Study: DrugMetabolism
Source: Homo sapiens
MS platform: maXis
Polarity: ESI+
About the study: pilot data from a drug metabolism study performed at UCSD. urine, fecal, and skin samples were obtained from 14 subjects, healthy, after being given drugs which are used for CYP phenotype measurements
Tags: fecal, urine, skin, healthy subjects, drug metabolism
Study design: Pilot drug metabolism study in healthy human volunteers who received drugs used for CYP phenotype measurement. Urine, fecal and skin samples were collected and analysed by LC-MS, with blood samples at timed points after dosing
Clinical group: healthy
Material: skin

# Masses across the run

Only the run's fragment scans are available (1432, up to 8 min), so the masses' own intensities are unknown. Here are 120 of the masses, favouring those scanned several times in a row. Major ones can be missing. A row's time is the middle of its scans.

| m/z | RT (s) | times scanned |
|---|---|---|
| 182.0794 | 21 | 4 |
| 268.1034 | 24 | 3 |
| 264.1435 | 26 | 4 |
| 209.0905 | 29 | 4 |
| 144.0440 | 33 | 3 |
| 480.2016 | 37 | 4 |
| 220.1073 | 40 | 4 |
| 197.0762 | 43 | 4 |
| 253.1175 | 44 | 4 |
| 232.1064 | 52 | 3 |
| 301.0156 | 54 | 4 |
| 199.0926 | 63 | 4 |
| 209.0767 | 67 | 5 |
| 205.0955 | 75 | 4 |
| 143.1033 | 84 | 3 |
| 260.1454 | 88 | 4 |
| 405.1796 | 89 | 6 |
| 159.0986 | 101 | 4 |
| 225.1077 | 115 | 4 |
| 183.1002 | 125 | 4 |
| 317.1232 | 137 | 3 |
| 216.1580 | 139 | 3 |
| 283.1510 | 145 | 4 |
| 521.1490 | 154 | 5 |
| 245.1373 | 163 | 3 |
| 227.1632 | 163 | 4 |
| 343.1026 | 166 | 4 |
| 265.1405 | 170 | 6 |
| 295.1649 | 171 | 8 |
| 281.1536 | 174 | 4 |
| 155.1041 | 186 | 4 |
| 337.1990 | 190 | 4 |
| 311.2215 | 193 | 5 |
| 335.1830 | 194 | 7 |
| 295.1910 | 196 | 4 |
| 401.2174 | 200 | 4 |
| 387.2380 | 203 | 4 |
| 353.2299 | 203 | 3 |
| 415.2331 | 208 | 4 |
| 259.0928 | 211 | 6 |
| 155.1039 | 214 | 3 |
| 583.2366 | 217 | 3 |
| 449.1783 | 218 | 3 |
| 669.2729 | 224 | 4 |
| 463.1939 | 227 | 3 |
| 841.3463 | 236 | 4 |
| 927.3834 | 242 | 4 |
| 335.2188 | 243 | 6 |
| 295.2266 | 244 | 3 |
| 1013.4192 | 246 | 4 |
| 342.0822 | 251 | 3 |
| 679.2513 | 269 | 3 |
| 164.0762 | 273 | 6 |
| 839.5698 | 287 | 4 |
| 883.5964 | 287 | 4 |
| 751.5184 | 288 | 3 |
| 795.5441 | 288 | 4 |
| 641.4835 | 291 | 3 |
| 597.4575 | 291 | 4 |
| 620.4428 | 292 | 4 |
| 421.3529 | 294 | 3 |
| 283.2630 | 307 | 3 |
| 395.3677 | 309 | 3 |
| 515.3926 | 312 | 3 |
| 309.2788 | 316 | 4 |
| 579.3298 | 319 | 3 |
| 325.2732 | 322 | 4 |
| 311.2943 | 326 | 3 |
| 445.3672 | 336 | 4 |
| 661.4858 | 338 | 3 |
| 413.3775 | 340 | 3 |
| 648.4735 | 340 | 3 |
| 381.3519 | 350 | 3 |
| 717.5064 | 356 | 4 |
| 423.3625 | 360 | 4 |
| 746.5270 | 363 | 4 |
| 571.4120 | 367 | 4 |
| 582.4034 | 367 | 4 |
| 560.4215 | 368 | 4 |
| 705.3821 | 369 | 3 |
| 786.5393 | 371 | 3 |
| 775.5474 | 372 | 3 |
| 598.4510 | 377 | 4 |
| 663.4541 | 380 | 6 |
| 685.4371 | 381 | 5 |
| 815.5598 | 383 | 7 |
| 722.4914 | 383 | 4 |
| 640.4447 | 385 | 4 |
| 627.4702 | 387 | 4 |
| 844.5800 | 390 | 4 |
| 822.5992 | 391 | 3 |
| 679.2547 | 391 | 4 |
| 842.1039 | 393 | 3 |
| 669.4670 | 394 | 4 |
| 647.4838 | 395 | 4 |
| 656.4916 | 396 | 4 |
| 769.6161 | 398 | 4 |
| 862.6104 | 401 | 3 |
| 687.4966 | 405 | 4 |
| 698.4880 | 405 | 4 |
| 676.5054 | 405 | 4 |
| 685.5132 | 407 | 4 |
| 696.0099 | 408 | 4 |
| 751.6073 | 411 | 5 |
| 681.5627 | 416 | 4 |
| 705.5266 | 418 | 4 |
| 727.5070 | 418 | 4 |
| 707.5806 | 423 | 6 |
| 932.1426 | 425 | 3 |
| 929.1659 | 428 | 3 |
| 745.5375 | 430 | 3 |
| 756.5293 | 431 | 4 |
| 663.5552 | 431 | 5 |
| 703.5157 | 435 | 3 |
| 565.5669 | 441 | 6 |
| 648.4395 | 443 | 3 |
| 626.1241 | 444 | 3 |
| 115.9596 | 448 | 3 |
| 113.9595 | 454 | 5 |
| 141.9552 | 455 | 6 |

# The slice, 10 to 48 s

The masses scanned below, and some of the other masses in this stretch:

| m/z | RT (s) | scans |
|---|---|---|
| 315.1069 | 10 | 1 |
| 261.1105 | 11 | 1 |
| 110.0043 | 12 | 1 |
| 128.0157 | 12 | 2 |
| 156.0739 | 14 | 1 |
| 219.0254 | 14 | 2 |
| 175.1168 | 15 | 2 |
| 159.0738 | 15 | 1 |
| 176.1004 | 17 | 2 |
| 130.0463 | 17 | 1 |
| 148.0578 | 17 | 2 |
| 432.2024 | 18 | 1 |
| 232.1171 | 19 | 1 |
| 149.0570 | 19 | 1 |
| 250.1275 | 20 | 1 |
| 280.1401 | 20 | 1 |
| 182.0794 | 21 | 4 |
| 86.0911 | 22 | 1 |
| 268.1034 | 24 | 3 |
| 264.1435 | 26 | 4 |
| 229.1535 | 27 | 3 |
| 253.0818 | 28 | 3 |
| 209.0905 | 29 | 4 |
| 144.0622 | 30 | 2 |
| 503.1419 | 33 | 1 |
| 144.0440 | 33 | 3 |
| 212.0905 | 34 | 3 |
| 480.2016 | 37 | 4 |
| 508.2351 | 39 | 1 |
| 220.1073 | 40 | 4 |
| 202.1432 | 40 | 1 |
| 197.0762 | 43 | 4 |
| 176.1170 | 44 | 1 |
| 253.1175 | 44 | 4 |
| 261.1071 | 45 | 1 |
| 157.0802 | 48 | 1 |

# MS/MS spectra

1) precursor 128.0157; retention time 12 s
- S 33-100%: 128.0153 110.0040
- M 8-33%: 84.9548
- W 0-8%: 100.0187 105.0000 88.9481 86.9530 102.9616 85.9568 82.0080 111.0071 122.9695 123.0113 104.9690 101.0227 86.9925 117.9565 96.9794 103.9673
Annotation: Tentatively Pyrithione, On1ccccc1=S (C5H5NOS, [M+H]+). Estimated probability 0.65. Likely class: Pyridines and derivatives.
Candidates for C5H5NOS [M+H]+, with the chance of each:
  Pyrithione, On1ccccc1=S: 0.65
  none of these: 0.35
Annotated peaks:
  128.0153 = precursor
  110.0040 = C5H4NS+ loss of H2O

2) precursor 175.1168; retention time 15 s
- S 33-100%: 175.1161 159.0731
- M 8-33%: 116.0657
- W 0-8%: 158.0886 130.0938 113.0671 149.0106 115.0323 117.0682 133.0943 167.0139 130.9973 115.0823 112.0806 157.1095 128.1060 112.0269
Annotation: Ion formula C6H15N4O2+; adduct and structure open.

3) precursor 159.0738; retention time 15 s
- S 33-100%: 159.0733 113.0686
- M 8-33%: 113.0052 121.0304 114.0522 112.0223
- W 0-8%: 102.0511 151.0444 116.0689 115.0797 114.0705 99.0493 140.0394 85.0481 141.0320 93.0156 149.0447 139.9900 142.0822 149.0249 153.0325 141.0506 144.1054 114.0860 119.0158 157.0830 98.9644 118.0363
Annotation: Mass differences fit CH3NO to 114.0522, CH2O2 to 113.0686. Fragments with one fitting formula: 116.0689 C5H10NO2+.

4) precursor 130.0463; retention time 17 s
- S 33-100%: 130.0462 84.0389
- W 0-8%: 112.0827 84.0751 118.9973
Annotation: Ion formula C3H9NNaO3+; adduct and structure open. This scan alone may not settle the call.

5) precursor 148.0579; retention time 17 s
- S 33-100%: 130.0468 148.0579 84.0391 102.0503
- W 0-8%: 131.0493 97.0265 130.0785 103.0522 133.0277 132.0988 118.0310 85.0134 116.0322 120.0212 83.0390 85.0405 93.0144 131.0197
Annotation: Ion formula C3H11NNaO4+; adduct and structure open. Another ion of the same compound would help confirm this. Estimated probability 0.93.
Annotated peaks:
  148.0579 = precursor
  130.0468 = C3H9NNaO3+ loss of H2O

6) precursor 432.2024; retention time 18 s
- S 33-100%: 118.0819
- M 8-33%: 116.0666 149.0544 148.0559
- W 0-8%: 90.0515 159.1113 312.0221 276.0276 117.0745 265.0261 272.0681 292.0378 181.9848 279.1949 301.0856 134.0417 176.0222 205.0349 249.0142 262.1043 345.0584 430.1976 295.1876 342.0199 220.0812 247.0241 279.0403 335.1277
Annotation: Best ion formula, uncertain: C23H30NO7+. This scan alone may not settle the call. Some main peaks are unassigned, so the spectrum may be mixed.

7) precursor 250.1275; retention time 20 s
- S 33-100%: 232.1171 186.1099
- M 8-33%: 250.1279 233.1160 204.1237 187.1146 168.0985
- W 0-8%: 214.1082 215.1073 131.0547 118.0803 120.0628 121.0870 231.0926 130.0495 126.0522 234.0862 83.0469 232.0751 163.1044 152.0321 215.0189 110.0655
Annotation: Best ion formula, uncertain: C10H20NO6+. This scan alone may not settle the call. Estimated probability 0.77.
Annotated peaks:
  250.1279 = precursor
  232.1171 = C10H18NO5+ loss of H2O
  214.1082 = C10H16NO4+ loss of 2 H2O
  204.1237 = C9H18NO4+ loss of CH2O2
  186.1099 = C9H16NO3+ loss of CH2O2 + H2O
  121.0870 = C5H13O3+ loss of C5H7NO3

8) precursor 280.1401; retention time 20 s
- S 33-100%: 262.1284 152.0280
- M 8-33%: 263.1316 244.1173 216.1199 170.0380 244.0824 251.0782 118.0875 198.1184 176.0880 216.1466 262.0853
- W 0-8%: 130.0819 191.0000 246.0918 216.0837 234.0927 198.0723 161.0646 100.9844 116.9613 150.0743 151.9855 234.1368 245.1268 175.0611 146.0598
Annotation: Likely formula C11H21NO7 ([M+H]+, ion C11H22NO7+). Estimated probability 0.87. Likely class: Carboxylic acids and derivatives. This scan alone may not settle the call.
Candidates for C11H21NO7 [M+H]+, with the chance of each:
  CC(C)C(NCC(=O)C(O)C(O)C(O)CO)C(=O)O: 0.08
  N-(1-Deoxy-1-fructosyl)valine, CC(C)C(NCC1(O)OC(CO)C(O)C1O)C(=O)O: 0.06
  N-(1-deoxy-fructopyranos-1-yl)-valine betaine, CC(C)C(NCC1(O)OCC(O)C(O)C1O)C(=O)O: 0.06
  none of these: 0.80
Annotated peaks:
  262.1284 = C11H20NO6+ loss of H2O
  244.1173 = C11H18NO5+ loss of 2 H2O
  216.1199 = C10H18NO4+ loss of CH2O2 + H2O
  216.0837 = C9H14NO5+
  175.0611 = C7H11O5+ loss of C4H11NO2
  150.0743 = C5H12NO4+ loss of C6H10O3
  146.0598 = C9H8NO+

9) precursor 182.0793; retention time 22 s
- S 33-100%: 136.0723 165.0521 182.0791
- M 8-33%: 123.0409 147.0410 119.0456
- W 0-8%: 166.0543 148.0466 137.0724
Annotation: Best ion formula, uncertain: C9H12NO3+. This scan alone may not settle the call.

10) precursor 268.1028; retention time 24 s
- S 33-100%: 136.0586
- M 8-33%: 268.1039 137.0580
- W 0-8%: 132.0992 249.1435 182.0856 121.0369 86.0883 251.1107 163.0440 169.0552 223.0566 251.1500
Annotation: Likely formula C10H13N5O4 ([M+H]+, ion C10H14N5O4+). This scan alone may not settle the call. Estimated probability 0.88.

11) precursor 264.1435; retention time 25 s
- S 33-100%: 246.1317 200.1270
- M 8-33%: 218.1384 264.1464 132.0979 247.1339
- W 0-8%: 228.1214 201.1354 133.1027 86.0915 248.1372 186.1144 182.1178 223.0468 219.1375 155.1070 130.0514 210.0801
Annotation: Likely formula C11H21NO6 ([M+H]+, ion C11H22NO6+). Estimated probability 0.96. Likely class: Carboxylic acids and derivatives.
Candidates for C11H21NO6 [M+H]+, with the chance of each:
  CC(C)CC(NCC(=O)C(O)C(O)CO)C(=O)O: 0.19
  CC(C)CC(NCC1(O)OCC(O)C1O)C(=O)O (in silico): 0.11
  CCC(C)C(NCC(=O)C(O)C(O)CO)C(=O)O: 0.04
  none of these: 0.66
Annotated peaks:
  246.1317 = C11H20NO5+ loss of H2O
  228.1214 = C11H18NO4+ loss of 2 H2O
  218.1384 = C10H20NO4+ loss of CH2O2
  200.1270 = C10H18NO3+ loss of CH2O2 + H2O

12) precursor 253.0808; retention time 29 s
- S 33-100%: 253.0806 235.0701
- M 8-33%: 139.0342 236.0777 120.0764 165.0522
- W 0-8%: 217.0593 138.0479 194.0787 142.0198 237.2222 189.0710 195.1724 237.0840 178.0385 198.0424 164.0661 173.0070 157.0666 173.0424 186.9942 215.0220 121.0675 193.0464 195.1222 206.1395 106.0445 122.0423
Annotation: C11H13N2O5+ fits the precursor's mass; [M+H]+ of C11H12N2O5. Structure not assigned.
Annotated peaks:
  253.0806 = precursor
  235.0701 = C11H11N2O4+ loss of H2O
  217.0593 = C11H9N2O3+ loss of 2 H2O
  194.0787 = C10H12NO3+ loss of CHNO2
  173.0424 = C7H9O5+ loss of C4H4N2
  165.0522 = C9H9O3+ loss of C2H4N2O2
  139.0342 = C2H7N2O5+ loss of C9H6

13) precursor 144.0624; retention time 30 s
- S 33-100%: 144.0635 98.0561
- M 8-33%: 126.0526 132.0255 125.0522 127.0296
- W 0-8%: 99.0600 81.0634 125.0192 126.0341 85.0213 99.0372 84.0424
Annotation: Ion formula C4H11NNaO3+; adduct and structure open. This scan alone may not settle the call. Estimated probability 0.92.
Annotated peaks:
  144.0635 = precursor
  126.0526 = C4H9NNaO2+ loss of H2O
  98.0561 = C3H9NNaO+ loss of CH2O2
  84.0424 = C2H7NNaO+ loss of C2H4O2

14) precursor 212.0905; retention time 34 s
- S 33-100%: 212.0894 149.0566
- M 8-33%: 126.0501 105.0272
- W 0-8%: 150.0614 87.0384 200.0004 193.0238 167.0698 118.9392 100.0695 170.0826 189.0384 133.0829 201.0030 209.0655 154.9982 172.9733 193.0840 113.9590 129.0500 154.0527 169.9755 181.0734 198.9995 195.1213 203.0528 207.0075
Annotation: Best ion formula, uncertain: C10H14NO4+.

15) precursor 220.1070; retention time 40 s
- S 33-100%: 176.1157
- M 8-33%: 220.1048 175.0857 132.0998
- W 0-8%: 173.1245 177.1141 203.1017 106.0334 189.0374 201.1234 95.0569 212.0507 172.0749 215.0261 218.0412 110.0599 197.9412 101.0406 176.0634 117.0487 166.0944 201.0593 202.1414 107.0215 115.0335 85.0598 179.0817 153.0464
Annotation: Mass differences fit CO2 to 176.1157, CH3NO to 175.0857. Ranked ion formulas (unconfirmed): C11H14N3O2+ 0.70. If right, neutral C11H13N3O2, [M+H]+. Assuming C11H14N3O2+: assigned ions: 176.1157 C10H14N3+, 175.0857 C10H11N2O+, 110.0599 C6H8NO+.

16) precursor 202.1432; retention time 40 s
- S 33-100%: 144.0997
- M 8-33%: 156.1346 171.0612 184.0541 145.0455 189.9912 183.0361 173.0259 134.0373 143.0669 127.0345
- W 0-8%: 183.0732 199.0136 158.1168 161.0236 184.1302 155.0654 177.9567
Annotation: Ion formula C10H20NO3+; adduct and structure open. Estimated probability 0.91.
Annotated peaks:
  158.1168 = C8H16NO2+ loss of C2H4O
  144.0997 = C7H14NO2+ loss of C3H6O

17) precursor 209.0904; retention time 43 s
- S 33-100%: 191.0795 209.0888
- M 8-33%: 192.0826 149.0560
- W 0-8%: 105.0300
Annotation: Best ion formula, uncertain: C8H14N2NaO3+. This scan alone may not settle the call. Estimated probability 0.78.
Annotated peaks:
  209.0888 = precursor
  191.0795 = C8H12N2NaO2+ loss of H2O
  149.0560 = C7H10NaO2+ loss of CH4N2O

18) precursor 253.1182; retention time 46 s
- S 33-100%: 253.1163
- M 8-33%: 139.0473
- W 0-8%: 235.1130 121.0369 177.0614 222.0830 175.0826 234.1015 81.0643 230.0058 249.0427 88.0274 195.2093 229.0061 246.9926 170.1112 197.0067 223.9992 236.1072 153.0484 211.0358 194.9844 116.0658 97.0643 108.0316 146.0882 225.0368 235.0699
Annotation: Best ion formula, uncertain: C12H17N2O4+. This scan alone may not settle the call.

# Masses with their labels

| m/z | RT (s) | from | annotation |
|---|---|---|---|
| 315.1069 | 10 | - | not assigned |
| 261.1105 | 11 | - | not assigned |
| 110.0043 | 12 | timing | probably [M+H-H2O]+ of the molecule that gives 128.0157 (tentatively Pyrithione) |
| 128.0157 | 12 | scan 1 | tentatively Pyrithione, C5H5NOS [M+H]+ |
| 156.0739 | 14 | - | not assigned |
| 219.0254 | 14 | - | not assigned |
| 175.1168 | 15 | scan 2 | probably C6H15N4O2+ |
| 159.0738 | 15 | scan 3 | not assigned |
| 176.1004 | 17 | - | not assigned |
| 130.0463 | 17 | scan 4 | probably C3H9NNaO3+ |
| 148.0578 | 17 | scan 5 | probably C3H11NNaO4+ |
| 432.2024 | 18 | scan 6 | tentatively C23H30NO7+ (the spectrum may be mixed) |
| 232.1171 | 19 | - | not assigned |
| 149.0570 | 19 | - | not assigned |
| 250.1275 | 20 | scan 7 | tentatively C10H20NO6+ |
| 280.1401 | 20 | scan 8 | probably C11H21NO7 [M+H]+ |
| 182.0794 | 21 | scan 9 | tentatively C9H12NO3+ |
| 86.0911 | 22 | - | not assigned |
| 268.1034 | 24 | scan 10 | probably C10H13N5O4 [M+H]+ |
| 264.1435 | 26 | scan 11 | probably C11H21NO6 [M+H]+ |
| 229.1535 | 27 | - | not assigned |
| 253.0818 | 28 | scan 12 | probably C11H12N2O5 [M+H]+ |
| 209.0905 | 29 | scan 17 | tentatively C8H14N2NaO3+ |
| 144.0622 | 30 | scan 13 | probably C4H11NNaO3+ |
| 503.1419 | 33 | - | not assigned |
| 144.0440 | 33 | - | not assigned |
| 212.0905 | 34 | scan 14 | tentatively C10H14NO4+ |
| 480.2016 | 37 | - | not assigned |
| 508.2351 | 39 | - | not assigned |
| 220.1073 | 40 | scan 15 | not assigned |
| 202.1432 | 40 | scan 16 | C10H20NO3+ |
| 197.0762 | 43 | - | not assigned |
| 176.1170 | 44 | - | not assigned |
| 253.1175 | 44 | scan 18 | tentatively C12H17N2O4+ |
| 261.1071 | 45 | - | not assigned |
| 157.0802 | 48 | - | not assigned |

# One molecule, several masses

- At 12 s, 2 masses probably come from one molecule, tentatively Pyrithione (C5H5NOS): 128.0157 [M+H]+ and 110.0043 [M+H-H2O]+.